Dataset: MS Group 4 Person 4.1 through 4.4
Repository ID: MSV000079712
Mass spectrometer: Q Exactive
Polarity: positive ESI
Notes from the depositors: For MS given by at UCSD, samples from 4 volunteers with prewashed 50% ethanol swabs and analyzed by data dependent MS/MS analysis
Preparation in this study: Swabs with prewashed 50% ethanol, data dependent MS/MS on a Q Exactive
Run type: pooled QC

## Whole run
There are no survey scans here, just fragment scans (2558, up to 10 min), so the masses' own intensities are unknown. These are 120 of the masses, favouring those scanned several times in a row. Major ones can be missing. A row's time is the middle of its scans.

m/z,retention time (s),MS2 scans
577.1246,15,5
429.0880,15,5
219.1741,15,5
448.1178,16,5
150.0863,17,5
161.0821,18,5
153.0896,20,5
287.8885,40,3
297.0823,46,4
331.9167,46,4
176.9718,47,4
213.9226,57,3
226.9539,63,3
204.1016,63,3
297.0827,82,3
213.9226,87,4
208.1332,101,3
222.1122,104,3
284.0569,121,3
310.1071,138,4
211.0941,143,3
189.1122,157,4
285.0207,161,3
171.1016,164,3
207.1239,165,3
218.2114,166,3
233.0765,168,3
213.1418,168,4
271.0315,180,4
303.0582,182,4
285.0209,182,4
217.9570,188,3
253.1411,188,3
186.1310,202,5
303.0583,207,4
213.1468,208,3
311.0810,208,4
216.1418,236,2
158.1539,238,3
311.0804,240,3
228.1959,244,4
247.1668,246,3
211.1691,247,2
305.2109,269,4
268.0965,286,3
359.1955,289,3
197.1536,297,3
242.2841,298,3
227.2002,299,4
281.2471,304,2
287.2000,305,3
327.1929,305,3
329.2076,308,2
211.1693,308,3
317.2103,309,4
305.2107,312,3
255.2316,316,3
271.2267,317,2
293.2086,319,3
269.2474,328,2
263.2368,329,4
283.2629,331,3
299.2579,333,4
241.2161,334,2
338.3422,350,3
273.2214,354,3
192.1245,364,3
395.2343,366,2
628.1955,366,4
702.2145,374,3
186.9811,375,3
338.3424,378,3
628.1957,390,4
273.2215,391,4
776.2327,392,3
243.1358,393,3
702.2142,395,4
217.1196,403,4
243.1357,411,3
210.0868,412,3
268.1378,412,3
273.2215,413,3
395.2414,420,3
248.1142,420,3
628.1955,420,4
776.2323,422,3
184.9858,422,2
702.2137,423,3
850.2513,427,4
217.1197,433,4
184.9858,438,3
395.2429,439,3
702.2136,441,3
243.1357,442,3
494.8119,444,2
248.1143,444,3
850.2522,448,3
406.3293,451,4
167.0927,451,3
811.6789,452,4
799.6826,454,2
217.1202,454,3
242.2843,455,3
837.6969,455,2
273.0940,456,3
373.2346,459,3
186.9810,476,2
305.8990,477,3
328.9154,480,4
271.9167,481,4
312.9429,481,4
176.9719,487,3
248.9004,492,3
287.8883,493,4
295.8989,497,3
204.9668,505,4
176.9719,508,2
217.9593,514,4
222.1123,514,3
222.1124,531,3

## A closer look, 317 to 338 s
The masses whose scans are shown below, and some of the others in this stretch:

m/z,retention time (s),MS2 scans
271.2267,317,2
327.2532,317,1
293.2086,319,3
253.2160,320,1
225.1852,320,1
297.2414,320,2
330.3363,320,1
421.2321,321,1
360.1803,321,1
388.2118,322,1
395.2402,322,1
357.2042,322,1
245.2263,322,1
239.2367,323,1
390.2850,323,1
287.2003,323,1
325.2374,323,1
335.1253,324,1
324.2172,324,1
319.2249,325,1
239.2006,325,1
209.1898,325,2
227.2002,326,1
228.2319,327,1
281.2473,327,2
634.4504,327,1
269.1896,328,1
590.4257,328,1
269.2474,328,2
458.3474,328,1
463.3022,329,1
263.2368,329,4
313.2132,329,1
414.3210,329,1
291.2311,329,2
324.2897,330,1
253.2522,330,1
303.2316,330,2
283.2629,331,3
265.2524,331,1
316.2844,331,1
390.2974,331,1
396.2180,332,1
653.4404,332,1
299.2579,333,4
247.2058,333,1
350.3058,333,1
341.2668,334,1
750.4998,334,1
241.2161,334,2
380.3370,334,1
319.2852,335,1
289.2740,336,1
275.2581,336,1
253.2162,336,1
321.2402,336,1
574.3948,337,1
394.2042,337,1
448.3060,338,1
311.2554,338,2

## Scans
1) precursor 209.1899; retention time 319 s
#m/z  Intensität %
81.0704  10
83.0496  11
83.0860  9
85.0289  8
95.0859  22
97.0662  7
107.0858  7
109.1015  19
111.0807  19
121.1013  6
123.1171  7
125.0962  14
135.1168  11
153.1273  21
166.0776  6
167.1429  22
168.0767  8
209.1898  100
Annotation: The ion is C14H25O+. Estimated probability 1.00.
Annotated peaks: 81.0704: C6H9+ (C8H16O lost) | 83.0496: C5H7O+ (C9H18 lost) | 83.0860: C6H11+ (C8H14O lost) | 95.0859: C7H11+ (C7H14O lost) | 107.0858: C8H11+ (C6H14O lost) | 109.1015: C8H13+ (C6H12O lost) | 111.0807: C7H11O+ (C7H14 lost) | 121.1013: C9H13+ (C5H12O lost) | 123.1171: C9H15+ (C5H10O lost) | 125.0962: C8H13O+ (C6H12 lost) | 135.1168: C10H15+ (C4H10O lost) | 153.1273: C10H17O+ (C4H8 lost) | 167.1429: C11H19O+ (C3H6 lost) | 209.1898: C14H25O+ precursor

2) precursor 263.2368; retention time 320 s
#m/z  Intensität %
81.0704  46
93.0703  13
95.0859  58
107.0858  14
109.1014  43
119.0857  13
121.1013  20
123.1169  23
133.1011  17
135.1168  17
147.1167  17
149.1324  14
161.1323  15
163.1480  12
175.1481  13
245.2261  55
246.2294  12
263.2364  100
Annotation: The ion is C18H31O+. Estimated probability 1.00. Class: Fatty Acyls.
Annotated peaks: 81.0704: C6H9+ (C12H22O lost) | 93.0703: C7H9+ (C11H22O lost) | 95.0859: C7H11+ (C11H20O lost) | 107.0858: C8H11+ (C10H20O lost) | 109.1014: C8H13+ (C10H18O lost) | 119.0857: C9H11+ (C9H20O lost) | 121.1013: C9H13+ (C9H18O lost) | 123.1169: C9H15+ (C9H16O lost) | 133.1011: C10H13+ (C8H18O lost) | 135.1168: C10H15+ (C8H16O lost) | 147.1167: C11H15+ (C7H16O lost) | 149.1324: C11H17+ (C7H14O lost) | 161.1323: C12H17+ (C6H14O lost) | 163.1480: C12H19+ (C6H12O lost) | 175.1481: C13H19+ (C5H12O lost) | 245.2261: C18H29+ (H2O lost) | 263.2364: C18H31O+ precursor

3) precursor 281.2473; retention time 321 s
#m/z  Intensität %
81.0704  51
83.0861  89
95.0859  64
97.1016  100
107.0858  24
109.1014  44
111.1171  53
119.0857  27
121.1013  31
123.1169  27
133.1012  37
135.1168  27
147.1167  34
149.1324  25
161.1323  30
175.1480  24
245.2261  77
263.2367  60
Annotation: The ion is C18H33O2+. Estimated probability 1.00. Class: Fatty Acyls.
Annotated peaks: 81.0704: C6H9+ | 83.0861: C6H11+ (C12H22O2 lost) | 95.0859: C7H11+ (C11H22O2 lost) | 97.1016: C7H13+ (C11H20O2 lost) | 107.0858: C8H11+ (C10H22O2 lost) | 109.1014: C8H13+ (C10H20O2 lost) | 111.1171: C8H15+ (C10H18O2 lost) | 119.0857: C9H11+ | 121.1013: C9H13+ (C9H20O2 lost) | 123.1169: C9H15+ (C9H18O2 lost) | 133.1012: C10H13+ | 135.1168: C10H15+ (C8H18O2 lost) | 147.1167: C11H15+ | 149.1324: C11H17+ (C7H16O2 lost) | 245.2261: C18H29+ (2 H2O lost) | 263.2367: C18H31O+ (H2O lost)

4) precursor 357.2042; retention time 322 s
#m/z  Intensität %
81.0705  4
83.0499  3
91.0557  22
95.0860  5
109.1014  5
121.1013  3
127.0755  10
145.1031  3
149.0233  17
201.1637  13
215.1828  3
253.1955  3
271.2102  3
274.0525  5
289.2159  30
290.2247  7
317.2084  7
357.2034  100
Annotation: Best ion formula, uncertain: C20H30NaO4+. Another ion of the same compound would help confirm this. Estimated probability 0.58.
Annotated peaks: 81.0705: C6H9+ | 83.0499: C5H7O+ | 95.0860: C7H11+ | 109.1014: C8H13+ | 121.1013: C9H13+ | 127.0755: C7H11O2+ | 149.0233: C8H5O3+ | 201.1637: C15H21+ (C5H9NaO4 lost) | 253.1955: C19H25+ | 289.2159: C19H29O2+ (CHNaO2 lost) | 290.2247: C19H30O2+• | 357.2034: C20H30NaO4+ precursor

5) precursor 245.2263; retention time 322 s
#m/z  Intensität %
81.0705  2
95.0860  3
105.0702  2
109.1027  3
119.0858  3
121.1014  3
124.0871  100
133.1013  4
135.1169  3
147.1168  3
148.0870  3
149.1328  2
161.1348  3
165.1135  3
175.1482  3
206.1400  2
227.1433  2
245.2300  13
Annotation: The ion is C18H29+. Another ion of the same compound would help confirm this. Some main peaks are unassigned, so the spectrum may be mixed.

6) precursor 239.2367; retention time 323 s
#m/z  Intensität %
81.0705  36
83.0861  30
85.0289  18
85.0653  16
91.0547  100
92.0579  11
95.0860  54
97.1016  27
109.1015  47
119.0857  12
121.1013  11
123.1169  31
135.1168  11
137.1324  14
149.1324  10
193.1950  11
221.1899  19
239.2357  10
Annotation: The ion is C16H31O+. Estimated probability 0.99.
Annotated peaks: 81.0705: C6H9+ (C10H22O lost) | 83.0861: C6H11+ (C10H20O lost) | 85.0653: C5H9O+ (C11H22 lost) | 95.0860: C7H11+ (C9H20O lost) | 97.1016: C7H13+ (C9H18O lost) | 109.1015: C8H13+ (C8H18O lost) | 121.1013: C9H13+ | 123.1169: C9H15+ (C7H16O lost) | 137.1324: C10H17+ (C6H14O lost) | 193.1950: C14H25+ (C2H6O lost) | 239.2357: C16H31O+ precursor

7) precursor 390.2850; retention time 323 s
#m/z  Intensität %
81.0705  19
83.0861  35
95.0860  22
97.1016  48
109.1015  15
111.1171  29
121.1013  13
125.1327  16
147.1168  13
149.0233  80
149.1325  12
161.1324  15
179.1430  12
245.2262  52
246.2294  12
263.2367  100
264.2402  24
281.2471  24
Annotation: Best ion formula, uncertain: C20H40NO6+. This spectrum alone may not be enough to confirm it. Estimated probability 0.54.
Annotated peaks: 81.0705: C6H9+ | 83.0861: C6H11+ | 95.0860: C7H11+ | 97.1016: C7H13+ | 109.1015: C8H13+ | 111.1171: C8H15+ | 121.1013: C9H13+ | 125.1327: C9H17+ | 147.1168: C11H15+ | 149.0233: C8H5O3+ | 149.1325: C11H17+ | 161.1324: C12H17+ | 179.1430: C12H19O+ | 245.2262: C18H29+ | 263.2367: C18H31O+

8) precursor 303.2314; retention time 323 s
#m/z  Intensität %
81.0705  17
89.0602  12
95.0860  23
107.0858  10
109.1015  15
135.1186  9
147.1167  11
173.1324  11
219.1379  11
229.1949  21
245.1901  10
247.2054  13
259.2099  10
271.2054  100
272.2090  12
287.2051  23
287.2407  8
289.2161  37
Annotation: The ion is C20H31O2+. Estimated probability 0.96.
Annotated peaks: 81.0705: C6H9+ | 95.0860: C7H11+ | 107.0858: C8H11+ (C12H20O2 lost) | 109.1015: C8H13+ (C12H18O2 lost) | 147.1167: C11H15+ (C9H16O2 lost) | 173.1324: C13H17+ (C7H14O2 lost) | 219.1379: C14H19O2+ (C6H12 lost) | 229.1949: C17H25+ (C3H6O2 lost) | 245.1901: C17H25O+ (C3H6O lost) | 247.2054: C17H27O+ (C3H4O lost) | 271.2054: C19H27O+ (CH4O lost) | 289.2161: C19H29O2+ (CH2 lost)

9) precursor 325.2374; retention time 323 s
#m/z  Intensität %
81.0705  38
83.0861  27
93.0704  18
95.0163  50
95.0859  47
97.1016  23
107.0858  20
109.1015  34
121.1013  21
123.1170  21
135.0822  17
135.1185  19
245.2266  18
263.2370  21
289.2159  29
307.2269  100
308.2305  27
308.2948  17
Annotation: C19H33O4+; most likely C19H32O4 as [M+H]+. No structure assigned. Estimated probability 0.72.
Annotated peaks: 81.0705: C6H9+ | 83.0861: C6H11+ | 93.0704: C7H9+ | 95.0859: C7H11+ | 97.1016: C7H13+ | 107.0858: C8H11+ | 109.1015: C8H13+ | 121.1013: C9H13+ | 123.1170: C9H15+ | 245.2266: C18H29+ (CH4O4 lost) | 263.2370: C18H31O+ (CH2O3 lost) | 289.2159: C19H29O2+ (2 H2O lost) | 307.2269: C19H31O3+ (H2O lost)

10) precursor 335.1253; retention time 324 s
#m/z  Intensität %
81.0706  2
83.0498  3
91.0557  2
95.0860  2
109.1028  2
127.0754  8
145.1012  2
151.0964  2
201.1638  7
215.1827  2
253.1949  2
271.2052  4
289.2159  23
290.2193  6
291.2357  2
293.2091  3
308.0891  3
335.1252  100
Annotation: The ion is C19H20NaO4+. Another ion of the same compound would help confirm this.

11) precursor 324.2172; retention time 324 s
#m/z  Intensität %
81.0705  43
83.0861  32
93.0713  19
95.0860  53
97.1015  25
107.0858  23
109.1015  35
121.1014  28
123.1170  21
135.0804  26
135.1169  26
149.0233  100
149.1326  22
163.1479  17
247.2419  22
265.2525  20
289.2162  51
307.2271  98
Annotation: C18H30NO4+; most likely C18H26O4 as [M+NH4]+. No structure assigned. Estimated probability 0.96. Class: Benzene and substituted derivatives.
Ranked candidates for C18H26O4 [M+NH4]+: 1-O-butyl 2-O-hexyl benzene-1,2-dicarboxylate, CCCCCCOC(=O)c1ccccc1C(=O)OCCCC, p=0.11 | not listed, p=0.89
Annotated peaks: 81.0705: C6H9+ | 83.0861: C6H11+ | 95.0860: C7H11+ | 97.1015: C7H13+ | 107.0858: C8H11+ | 109.1015: C8H13+ | 121.1014: C9H13+ | 123.1170: C9H15+ | 135.0804: C9H11O+ (C9H19NO3 lost) | 135.1169: C10H15+ (C8H15NO4 lost) | 149.0233: C8H5O3+ | 149.1326: C11H17+ (C7H13NO4 lost) | 163.1479: C12H19+ (C6H11NO4 lost)

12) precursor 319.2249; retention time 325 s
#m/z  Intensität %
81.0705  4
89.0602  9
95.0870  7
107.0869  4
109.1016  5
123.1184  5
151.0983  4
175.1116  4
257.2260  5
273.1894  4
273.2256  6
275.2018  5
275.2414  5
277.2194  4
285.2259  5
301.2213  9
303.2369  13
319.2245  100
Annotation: The ion is C18H32NaO3+. Another ion of the same compound would help confirm this.

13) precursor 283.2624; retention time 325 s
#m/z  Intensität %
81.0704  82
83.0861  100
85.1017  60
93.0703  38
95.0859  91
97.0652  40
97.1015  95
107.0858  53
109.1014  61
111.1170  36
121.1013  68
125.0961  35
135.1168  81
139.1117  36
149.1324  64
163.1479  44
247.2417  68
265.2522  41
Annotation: C18H35O2+; most likely C18H34O2 as [M+H]+. No structure assigned. Estimated probability 0.87. Class: Fatty Acyls.
Annotated peaks: 81.0704: C6H9+ | 83.0861: C6H11+ | 85.1017: C6H13+ (C12H22O2 lost) | 93.0703: C7H9+ | 95.0859: C7H11+ (C11H24O2 lost) | 97.0652: C6H9O+ (C12H26O lost) | 97.1015: C7H13+ (C11H22O2 lost) | 107.0858: C8H11+ | 109.1014: C8H13+ (C10H22O2 lost) | 111.1170: C8H15+ (C10H20O2 lost) | 121.1013: C9H13+ | 125.0961: C8H13O+ (C10H22O lost) | 135.1168: C10H15+ | 139.1117: C9H15O+ (C9H20O lost) | 149.1324: C11H17+ | 247.2417: C18H31+ (2 H2O lost)

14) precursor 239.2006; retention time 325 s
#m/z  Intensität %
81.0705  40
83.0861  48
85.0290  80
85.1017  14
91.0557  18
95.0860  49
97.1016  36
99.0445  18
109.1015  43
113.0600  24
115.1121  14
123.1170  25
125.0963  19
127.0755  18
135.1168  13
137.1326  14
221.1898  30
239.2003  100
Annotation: The ion is C15H27O2+. Estimated probability 0.99.
Annotated peaks: 81.0705: C6H9+ (C9H18O2 lost) | 83.0861: C6H11+ (C9H16O2 lost) | 85.0290: C4H5O2+ (C11H22 lost) | 85.1017: C6H13+ (C9H14O2 lost) | 95.0860: C7H11+ (C8H16O2 lost) | 97.1016: C7H13+ (C8H14O2 lost) | 99.0445: C5H7O2+ (C10H20 lost) | 109.1015: C8H13+ (C7H14O2 lost) | 113.0600: C6H9O2+ (C9H18 lost) | 115.1121: C7H15O+ (C8H12O lost) | 123.1170: C9H15+ (C6H12O2 lost) | 125.0963: C8H13O+ (C7H14O lost) | 127.0755: C7H11O2+ (C8H16 lost) | 135.1168: C10H15+ (C5H12O2 lost) | 137.1326: C10H17+ (C5H10O2 lost) | 221.1898: C15H25O+ (H2O lost) | 239.2003: C15H27O2+ precursor

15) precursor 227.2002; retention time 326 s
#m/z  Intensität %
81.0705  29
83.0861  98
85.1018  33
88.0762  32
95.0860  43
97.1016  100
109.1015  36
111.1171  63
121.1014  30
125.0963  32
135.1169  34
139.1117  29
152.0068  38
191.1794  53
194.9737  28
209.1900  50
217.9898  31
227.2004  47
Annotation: C14H27O2+; most likely C14H26O2 as [M+H]+. No structure assigned. Estimated probability 0.93.
Ranked candidates: delta-Tetradecalactone, CCCCCCCCCC1CCCC(=O)O1 as [M+H]+, p=0.25 | gamma-Tetradecalactone, CCCCCCCCCCC1CCC(=O)O1 as [M+H]+, p=0.07 | hydroxytetradecanoate, CCCCCCCCCCCC(O)CC(=O)O as [M+H-H2O]+, p=0.06 | not listed, p=0.62
Annotated peaks: 81.0705: C6H9+ (C8H18O2 lost) | 83.0861: C6H11+ (C8H16O2 lost) | 85.1018: C6H13+ (C8H14O2 lost) | 95.0860: C7H11+ (C7H16O2 lost) | 97.1016: C7H13+ (C7H14O2 lost) | 109.1015: C8H13+ (C6H14O2 lost) | 111.1171: C8H15+ (C6H12O2 lost) | 121.1014: C9H13+ | 125.0963: C8H13O+ (C6H14O lost) | 139.1117: C9H15O+ (C5H12O lost) | 191.1794: C14H23+ (2 H2O lost) | 209.1900: C14H25O+ (H2O lost) | 227.2004: C14H27O2+ precursor

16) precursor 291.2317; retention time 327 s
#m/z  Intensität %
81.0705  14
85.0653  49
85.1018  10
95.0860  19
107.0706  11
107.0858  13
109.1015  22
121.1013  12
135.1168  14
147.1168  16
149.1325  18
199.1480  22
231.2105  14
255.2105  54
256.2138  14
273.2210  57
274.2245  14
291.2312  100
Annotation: The ion is C19H31O2+. May be an in-source fragment. Estimated probability 1.00.
Annotated peaks: 81.0705: C6H9+ | 85.0653: C5H9O+ | 85.1018: C6H13+ | 95.0860: C7H11+ (C12H20O2 lost) | 107.0858: C8H11+ (C11H20O2 lost) | 109.1015: C8H13+ (C11H18O2 lost) | 121.1013: C9H13+ (C10H18O2 lost) | 135.1168: C10H15+ (C9H16O2 lost) | 147.1168: C11H15+ (C8H16O2 lost) | 149.1325: C11H17+ (C8H14O2 lost) | 231.2105: C17H27+ (C2H4O2 lost) | 255.2105: C19H27+ (2 H2O lost) | 273.2210: C19H29O+ (H2O lost) | 291.2312: C19H31O2+ precursor

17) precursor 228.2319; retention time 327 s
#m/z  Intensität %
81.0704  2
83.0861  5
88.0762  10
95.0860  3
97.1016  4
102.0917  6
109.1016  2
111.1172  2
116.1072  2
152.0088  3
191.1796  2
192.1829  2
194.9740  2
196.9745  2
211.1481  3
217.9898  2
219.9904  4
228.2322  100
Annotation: C14H30NO+; most likely C14H29NO as [M+H]+. No structure assigned. Estimated probability 0.95.
Ranked candidates for C14H29NO [M+H]+: Tetradecanamide, CCCCCCCCCCCCCC(N)=O, p=0.22 | not listed, p=0.78
Annotated peaks: 81.0704: C6H9+ | 83.0861: C6H11+ (C8H19NO lost) | 88.0762: C4H10NO+ (C10H20 lost) | 95.0860: C7H11+ | 97.1016: C7H13+ (C7H17NO lost) | 102.0917: C5H12NO+ (C9H18 lost) | 109.1016: C8H13+ | 111.1172: C8H15+ (C6H15NO lost) | 116.1072: C6H14NO+ (C8H16 lost) | 228.2322: C14H30NO+ precursor

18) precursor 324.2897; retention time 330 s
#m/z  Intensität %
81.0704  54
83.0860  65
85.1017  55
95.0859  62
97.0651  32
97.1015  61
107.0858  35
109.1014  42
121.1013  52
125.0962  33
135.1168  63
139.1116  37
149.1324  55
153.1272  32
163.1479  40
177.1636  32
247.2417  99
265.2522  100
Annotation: The ion is C20H38NO2+. Estimated probability 0.98.
Annotated peaks: 81.0704: C6H9+ | 83.0860: C6H11+ | 85.1017: C6H13+ | 95.0859: C7H11+ | 97.0651: C6H9O+ | 97.1015: C7H13+ | 107.0858: C8H11+ | 109.1014: C8H13+ | 121.1013: C9H13+ | 125.0962: C8H13O+ (C12H25NO lost) | 135.1168: C10H15+ (C10H23NO2 lost) | 139.1116: C9H15O+ (C11H23NO lost) | 149.1324: C11H17+ (C9H21NO2 lost) | 153.1272: C10H17O+ (C10H21NO lost) | 163.1479: C12H19+ (C8H19NO2 lost) | 177.1636: C13H21+ (C7H17NO2 lost) | 247.2417: C18H31+ (C2H7NO2 lost)

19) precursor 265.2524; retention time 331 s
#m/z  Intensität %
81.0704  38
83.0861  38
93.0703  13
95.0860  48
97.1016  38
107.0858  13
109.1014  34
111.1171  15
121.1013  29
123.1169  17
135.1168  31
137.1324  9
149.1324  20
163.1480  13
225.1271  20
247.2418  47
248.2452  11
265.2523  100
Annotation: Elutes with scan 13, and together they fit one molecule, C18H34O2, as [M+H]+ there and [M+H-H2O]+ here. The ion is then C18H33O+.
Annotated peaks: 81.0704: C6H9+ (C12H24O lost) | 83.0861: C6H11+ (C12H22O lost) | 93.0703: C7H9+ (C11H24O lost) | 95.0860: C7H11+ (C11H22O lost) | 97.1016: C7H13+ (C11H20O lost) | 107.0858: C8H11+ (C10H22O lost) | 109.1014: C8H13+ (C10H20O lost) | 111.1171: C8H15+ (C10H18O lost) | 121.1013: C9H13+ (C9H20O lost) | 123.1169: C9H15+ (C9H18O lost) | 135.1168: C10H15+ (C8H18O lost) | 137.1324: C10H17+ (C8H16O lost) | 149.1324: C11H17+ (C7H16O lost) | 163.1480: C12H19+ (C6H14O lost) | 247.2418: C18H31+ (H2O lost) | 265.2523: C18H33O+ precursor

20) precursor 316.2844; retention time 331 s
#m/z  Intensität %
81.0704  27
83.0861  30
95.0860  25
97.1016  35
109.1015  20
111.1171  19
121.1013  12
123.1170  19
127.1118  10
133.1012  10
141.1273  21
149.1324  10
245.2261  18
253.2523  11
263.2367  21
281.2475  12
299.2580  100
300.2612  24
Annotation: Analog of Heptadecanoyl Ethanolamide (CCCCCCCCCCCCCCCCC(=O)NCCO); mass difference +1.9793, +O -CH2. Formula C18H37NO3, [M+H]+. The scaffold is a hypothesis.
Annotated peaks: 81.0704: C6H9+ | 83.0861: C6H11+ | 95.0860: C7H11+ | 97.1016: C7H13+ | 109.1015: C8H13+ | 111.1171: C8H15+ | 121.1013: C9H13+ | 123.1170: C9H15+ | 127.1118: C8H15O+ (C10H23NO2 lost) | 149.1324: C11H17+ | 245.2261: C18H29+ | 253.2523: C17H33O+ (CH5NO2 lost) | 263.2367: C18H31O+ (2 H2O + NH3 lost) | 281.2475: C18H33O2+ (H2O + NH3 lost) | 299.2580: C18H35O3+ (NH3 lost)

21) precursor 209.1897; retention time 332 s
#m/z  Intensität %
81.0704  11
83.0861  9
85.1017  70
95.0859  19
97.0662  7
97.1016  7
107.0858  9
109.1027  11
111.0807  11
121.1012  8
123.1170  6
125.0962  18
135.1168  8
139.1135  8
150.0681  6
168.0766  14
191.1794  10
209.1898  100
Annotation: Elutes with scan 15, and the two masses fit one molecule, C14H26O2, as [M+H]+ there and [M+H-H2O]+ here. So this ion is probably C14H25O+.
Annotated peaks: 81.0704: C6H9+ (C8H16O lost) | 83.0861: C6H11+ (C8H14O lost) | 85.1017: C6H13+ (C8H12O lost) | 95.0859: C7H11+ (C7H14O lost) | 97.1016: C7H13+ (C7H12O lost) | 107.0858: C8H11+ (C6H14O lost) | 111.0807: C7H11O+ (C7H14 lost) | 121.1012: C9H13+ (C5H12O lost) | 123.1170: C9H15+ (C5H10O lost) | 125.0962: C8H13O+ (C6H12 lost) | 135.1168: C10H15+ (C4H10O lost) | 191.1794: C14H23+ (H2O lost) | 209.1898: C14H25O+ precursor

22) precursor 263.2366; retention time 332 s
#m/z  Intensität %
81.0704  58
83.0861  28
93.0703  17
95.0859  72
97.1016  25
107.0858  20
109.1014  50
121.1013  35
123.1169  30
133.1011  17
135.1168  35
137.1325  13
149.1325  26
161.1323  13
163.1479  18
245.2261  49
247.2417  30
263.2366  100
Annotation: The ion is C18H31O+. Estimated probability 1.00. Class: Fatty Acyls.
Annotated peaks: 81.0704: C6H9+ (C12H22O lost) | 83.0861: C6H11+ (C12H20O lost) | 93.0703: C7H9+ (C11H22O lost) | 95.0859: C7H11+ (C11H20O lost) | 97.1016: C7H13+ (C11H18O lost) | 107.0858: C8H11+ (C10H20O lost) | 109.1014: C8H13+ (C10H18O lost) | 121.1013: C9H13+ (C9H18O lost) | 123.1169: C9H15+ (C9H16O lost) | 133.1011: C10H13+ (C8H18O lost) | 135.1168: C10H15+ (C8H16O lost) | 137.1325: C10H17+ (C8H14O lost) | 149.1325: C11H17+ (C7H14O lost) | 161.1323: C12H17+ (C6H14O lost) | 163.1479: C12H19+ (C6H12O lost) | 245.2261: C18H29+ (H2O lost) | 263.2366: C18H31O+ precursor

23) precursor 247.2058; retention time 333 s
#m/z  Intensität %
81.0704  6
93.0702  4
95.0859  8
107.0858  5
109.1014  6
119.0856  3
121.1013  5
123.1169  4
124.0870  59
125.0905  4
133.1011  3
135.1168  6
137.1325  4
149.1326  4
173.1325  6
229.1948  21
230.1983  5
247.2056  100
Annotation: The ion is C17H27O+. May be an in-source fragment.

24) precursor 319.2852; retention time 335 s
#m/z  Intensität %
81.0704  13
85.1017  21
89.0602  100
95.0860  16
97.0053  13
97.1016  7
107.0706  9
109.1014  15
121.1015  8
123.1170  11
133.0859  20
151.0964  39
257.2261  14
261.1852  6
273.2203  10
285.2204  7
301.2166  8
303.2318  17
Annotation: Likely Triethylene Glycol Monododecyl Ether, CCCCCCCCCCCCOCCOCCOCCO or a close isomer (C18H38O4, [M+H]+). Estimated probability 0.72. Class: Organooxygen compounds.
Annotated peaks: 81.0704: C6H9+ | 85.1017: C6H13+ | 95.0860: C7H11+ | 97.1016: C7H13+ | 107.0706: C4H11O3+ | 109.1014: C8H13+ | 121.1015: C9H13+ | 123.1170: C9H15+ | 151.0964: C6H15O4+ (C12H24 lost)

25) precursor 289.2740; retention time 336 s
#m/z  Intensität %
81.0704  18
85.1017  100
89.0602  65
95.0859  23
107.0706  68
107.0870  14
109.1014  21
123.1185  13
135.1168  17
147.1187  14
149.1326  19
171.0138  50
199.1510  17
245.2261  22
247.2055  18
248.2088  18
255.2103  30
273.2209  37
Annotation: Candidate ion formulas, none certain: C17H37O3+, score 0.40. Low-mass fragments fit 107.0706 C4H11O3+, 89.0602 C4H9O2+, 85.1017 C6H13+, 81.0704 C6H9+. Possible markers: 89.0602 (polyethylene glycol unit).

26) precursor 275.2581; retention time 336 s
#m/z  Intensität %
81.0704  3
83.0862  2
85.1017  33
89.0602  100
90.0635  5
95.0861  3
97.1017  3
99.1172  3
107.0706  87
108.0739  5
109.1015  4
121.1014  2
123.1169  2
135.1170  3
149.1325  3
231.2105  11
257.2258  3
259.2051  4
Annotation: Likely 2-(2-dodecoxyethoxy)ethanol, CCCCCCCCCCCCOCCOCCO or a close isomer (C16H34O3, [M+H]+). Estimated probability 0.74. Class: Organooxygen compounds.
Annotated peaks: 85.1017: C6H13+ (C10H22O3 lost) | 107.0706: C4H11O3+ (C12H24 lost)

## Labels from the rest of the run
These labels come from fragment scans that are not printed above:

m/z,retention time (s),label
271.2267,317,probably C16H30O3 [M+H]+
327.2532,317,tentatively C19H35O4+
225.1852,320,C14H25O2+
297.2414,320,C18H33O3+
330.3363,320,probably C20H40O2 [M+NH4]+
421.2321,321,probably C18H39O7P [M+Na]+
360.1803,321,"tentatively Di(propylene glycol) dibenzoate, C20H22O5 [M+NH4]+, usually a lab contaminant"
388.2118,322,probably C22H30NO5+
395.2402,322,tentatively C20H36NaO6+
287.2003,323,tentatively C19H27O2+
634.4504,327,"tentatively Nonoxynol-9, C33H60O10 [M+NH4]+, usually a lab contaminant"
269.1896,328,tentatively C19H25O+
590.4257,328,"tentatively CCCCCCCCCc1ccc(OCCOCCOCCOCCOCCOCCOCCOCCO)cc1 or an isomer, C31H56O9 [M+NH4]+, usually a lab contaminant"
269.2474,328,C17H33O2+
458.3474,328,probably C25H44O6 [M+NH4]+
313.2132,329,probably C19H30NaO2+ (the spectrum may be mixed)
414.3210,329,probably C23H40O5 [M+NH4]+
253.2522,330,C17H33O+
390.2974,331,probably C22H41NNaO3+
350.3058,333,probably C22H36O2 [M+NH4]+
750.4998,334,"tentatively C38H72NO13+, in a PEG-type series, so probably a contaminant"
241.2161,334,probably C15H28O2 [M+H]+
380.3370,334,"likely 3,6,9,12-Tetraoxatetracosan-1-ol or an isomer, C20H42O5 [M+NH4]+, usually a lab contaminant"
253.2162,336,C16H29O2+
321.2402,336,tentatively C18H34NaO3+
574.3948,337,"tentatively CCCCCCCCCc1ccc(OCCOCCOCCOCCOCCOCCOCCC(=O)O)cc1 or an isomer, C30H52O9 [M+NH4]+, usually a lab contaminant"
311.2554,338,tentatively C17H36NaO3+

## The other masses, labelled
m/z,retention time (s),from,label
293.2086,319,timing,probably [M+Na]+ of the molecule that gives 271.2267 (C16H30O3)
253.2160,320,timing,probably [M+H-H2O]+ of the molecule that gives 271.2267 (C16H30O3)
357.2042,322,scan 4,tentatively C20H30NaO4+
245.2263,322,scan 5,probably C18H29+ (the spectrum may be mixed)
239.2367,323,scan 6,C16H31O+
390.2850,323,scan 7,tentatively C20H40NO6+
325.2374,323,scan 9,probably C19H32O4 [M+H]+
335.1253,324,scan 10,probably C19H20NaO4+
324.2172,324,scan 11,probably C18H26O4 [M+NH4]+
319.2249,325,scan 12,probably C18H32NaO3+
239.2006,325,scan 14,C15H27O2+
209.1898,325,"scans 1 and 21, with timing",probably [M+H-H2O]+ of the molecule that gives 227.2002 (C14H26O2)
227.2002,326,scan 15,probably C14H26O2 [M+H]+
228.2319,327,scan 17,probably C14H29NO [M+H]+
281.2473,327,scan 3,C18H33O2+
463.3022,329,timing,probably [M+Na]+ of the molecule that gives 458.3474 (C25H44O6)
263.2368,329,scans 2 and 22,C18H31O+
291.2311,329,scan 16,C19H31O2+
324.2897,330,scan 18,C20H38NO2+
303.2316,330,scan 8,C20H31O2+
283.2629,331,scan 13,probably C18H34O2 [M+H]+
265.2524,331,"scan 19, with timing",probably [M+H-H2O]+ of the molecule that gives 283.2629 (C18H34O2)
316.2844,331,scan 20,probably C18H37NO3 [M+H]+
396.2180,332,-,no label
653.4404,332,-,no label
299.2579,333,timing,probably [M+H-NH3]+ of the molecule that gives 316.2844 (C18H37NO3)
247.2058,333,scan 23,probably C17H27O+
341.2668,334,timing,"probably [M+Na]+ of the molecule that gives 319.2852 (likely Triethylene Glycol Monododecyl Ether or an isomer), usually a lab contaminant"
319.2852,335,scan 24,"likely Triethylene Glycol Monododecyl Ether or an isomer, C18H38O4 [M+H]+, usually a lab contaminant"
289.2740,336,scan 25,no label
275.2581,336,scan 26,"likely 2-(2-dodecoxyethoxy)ethanol or an isomer, C16H34O3 [M+H]+, usually a lab contaminant"
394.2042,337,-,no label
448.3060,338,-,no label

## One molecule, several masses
- At 317 s, 3 masses probably come from one molecule, C16H30O3: 271.2267 [M+H]+, 293.2086 [M+Na]+ and 253.2160 [M+H-H2O]+.
- At 326 s, 2 masses probably come from one molecule, C14H26O2: 227.2002 [M+H]+ and 209.1898 [M+H-H2O]+.
- At 328 s, 2 masses probably come from one molecule, C25H44O6: 458.3474 [M+NH4]+ and 463.3022 [M+Na]+.
- At 331 s, 2 masses probably come from one molecule, C18H34O2: 283.2629 [M+H]+ and 265.2524 [M+H-H2O]+.
- At 331 s, 2 masses probably come from one molecule, C18H37NO3: 316.2844 [M+H]+ and 299.2579 [M+H-NH3]+.
- At 335 s, 2 masses probably come from one molecule, likely Triethylene Glycol Monododecyl Ether or an isomer (C18H38O4), usually a lab contaminant: 319.2852 [M+H]+ and 341.2668 [M+Na]+.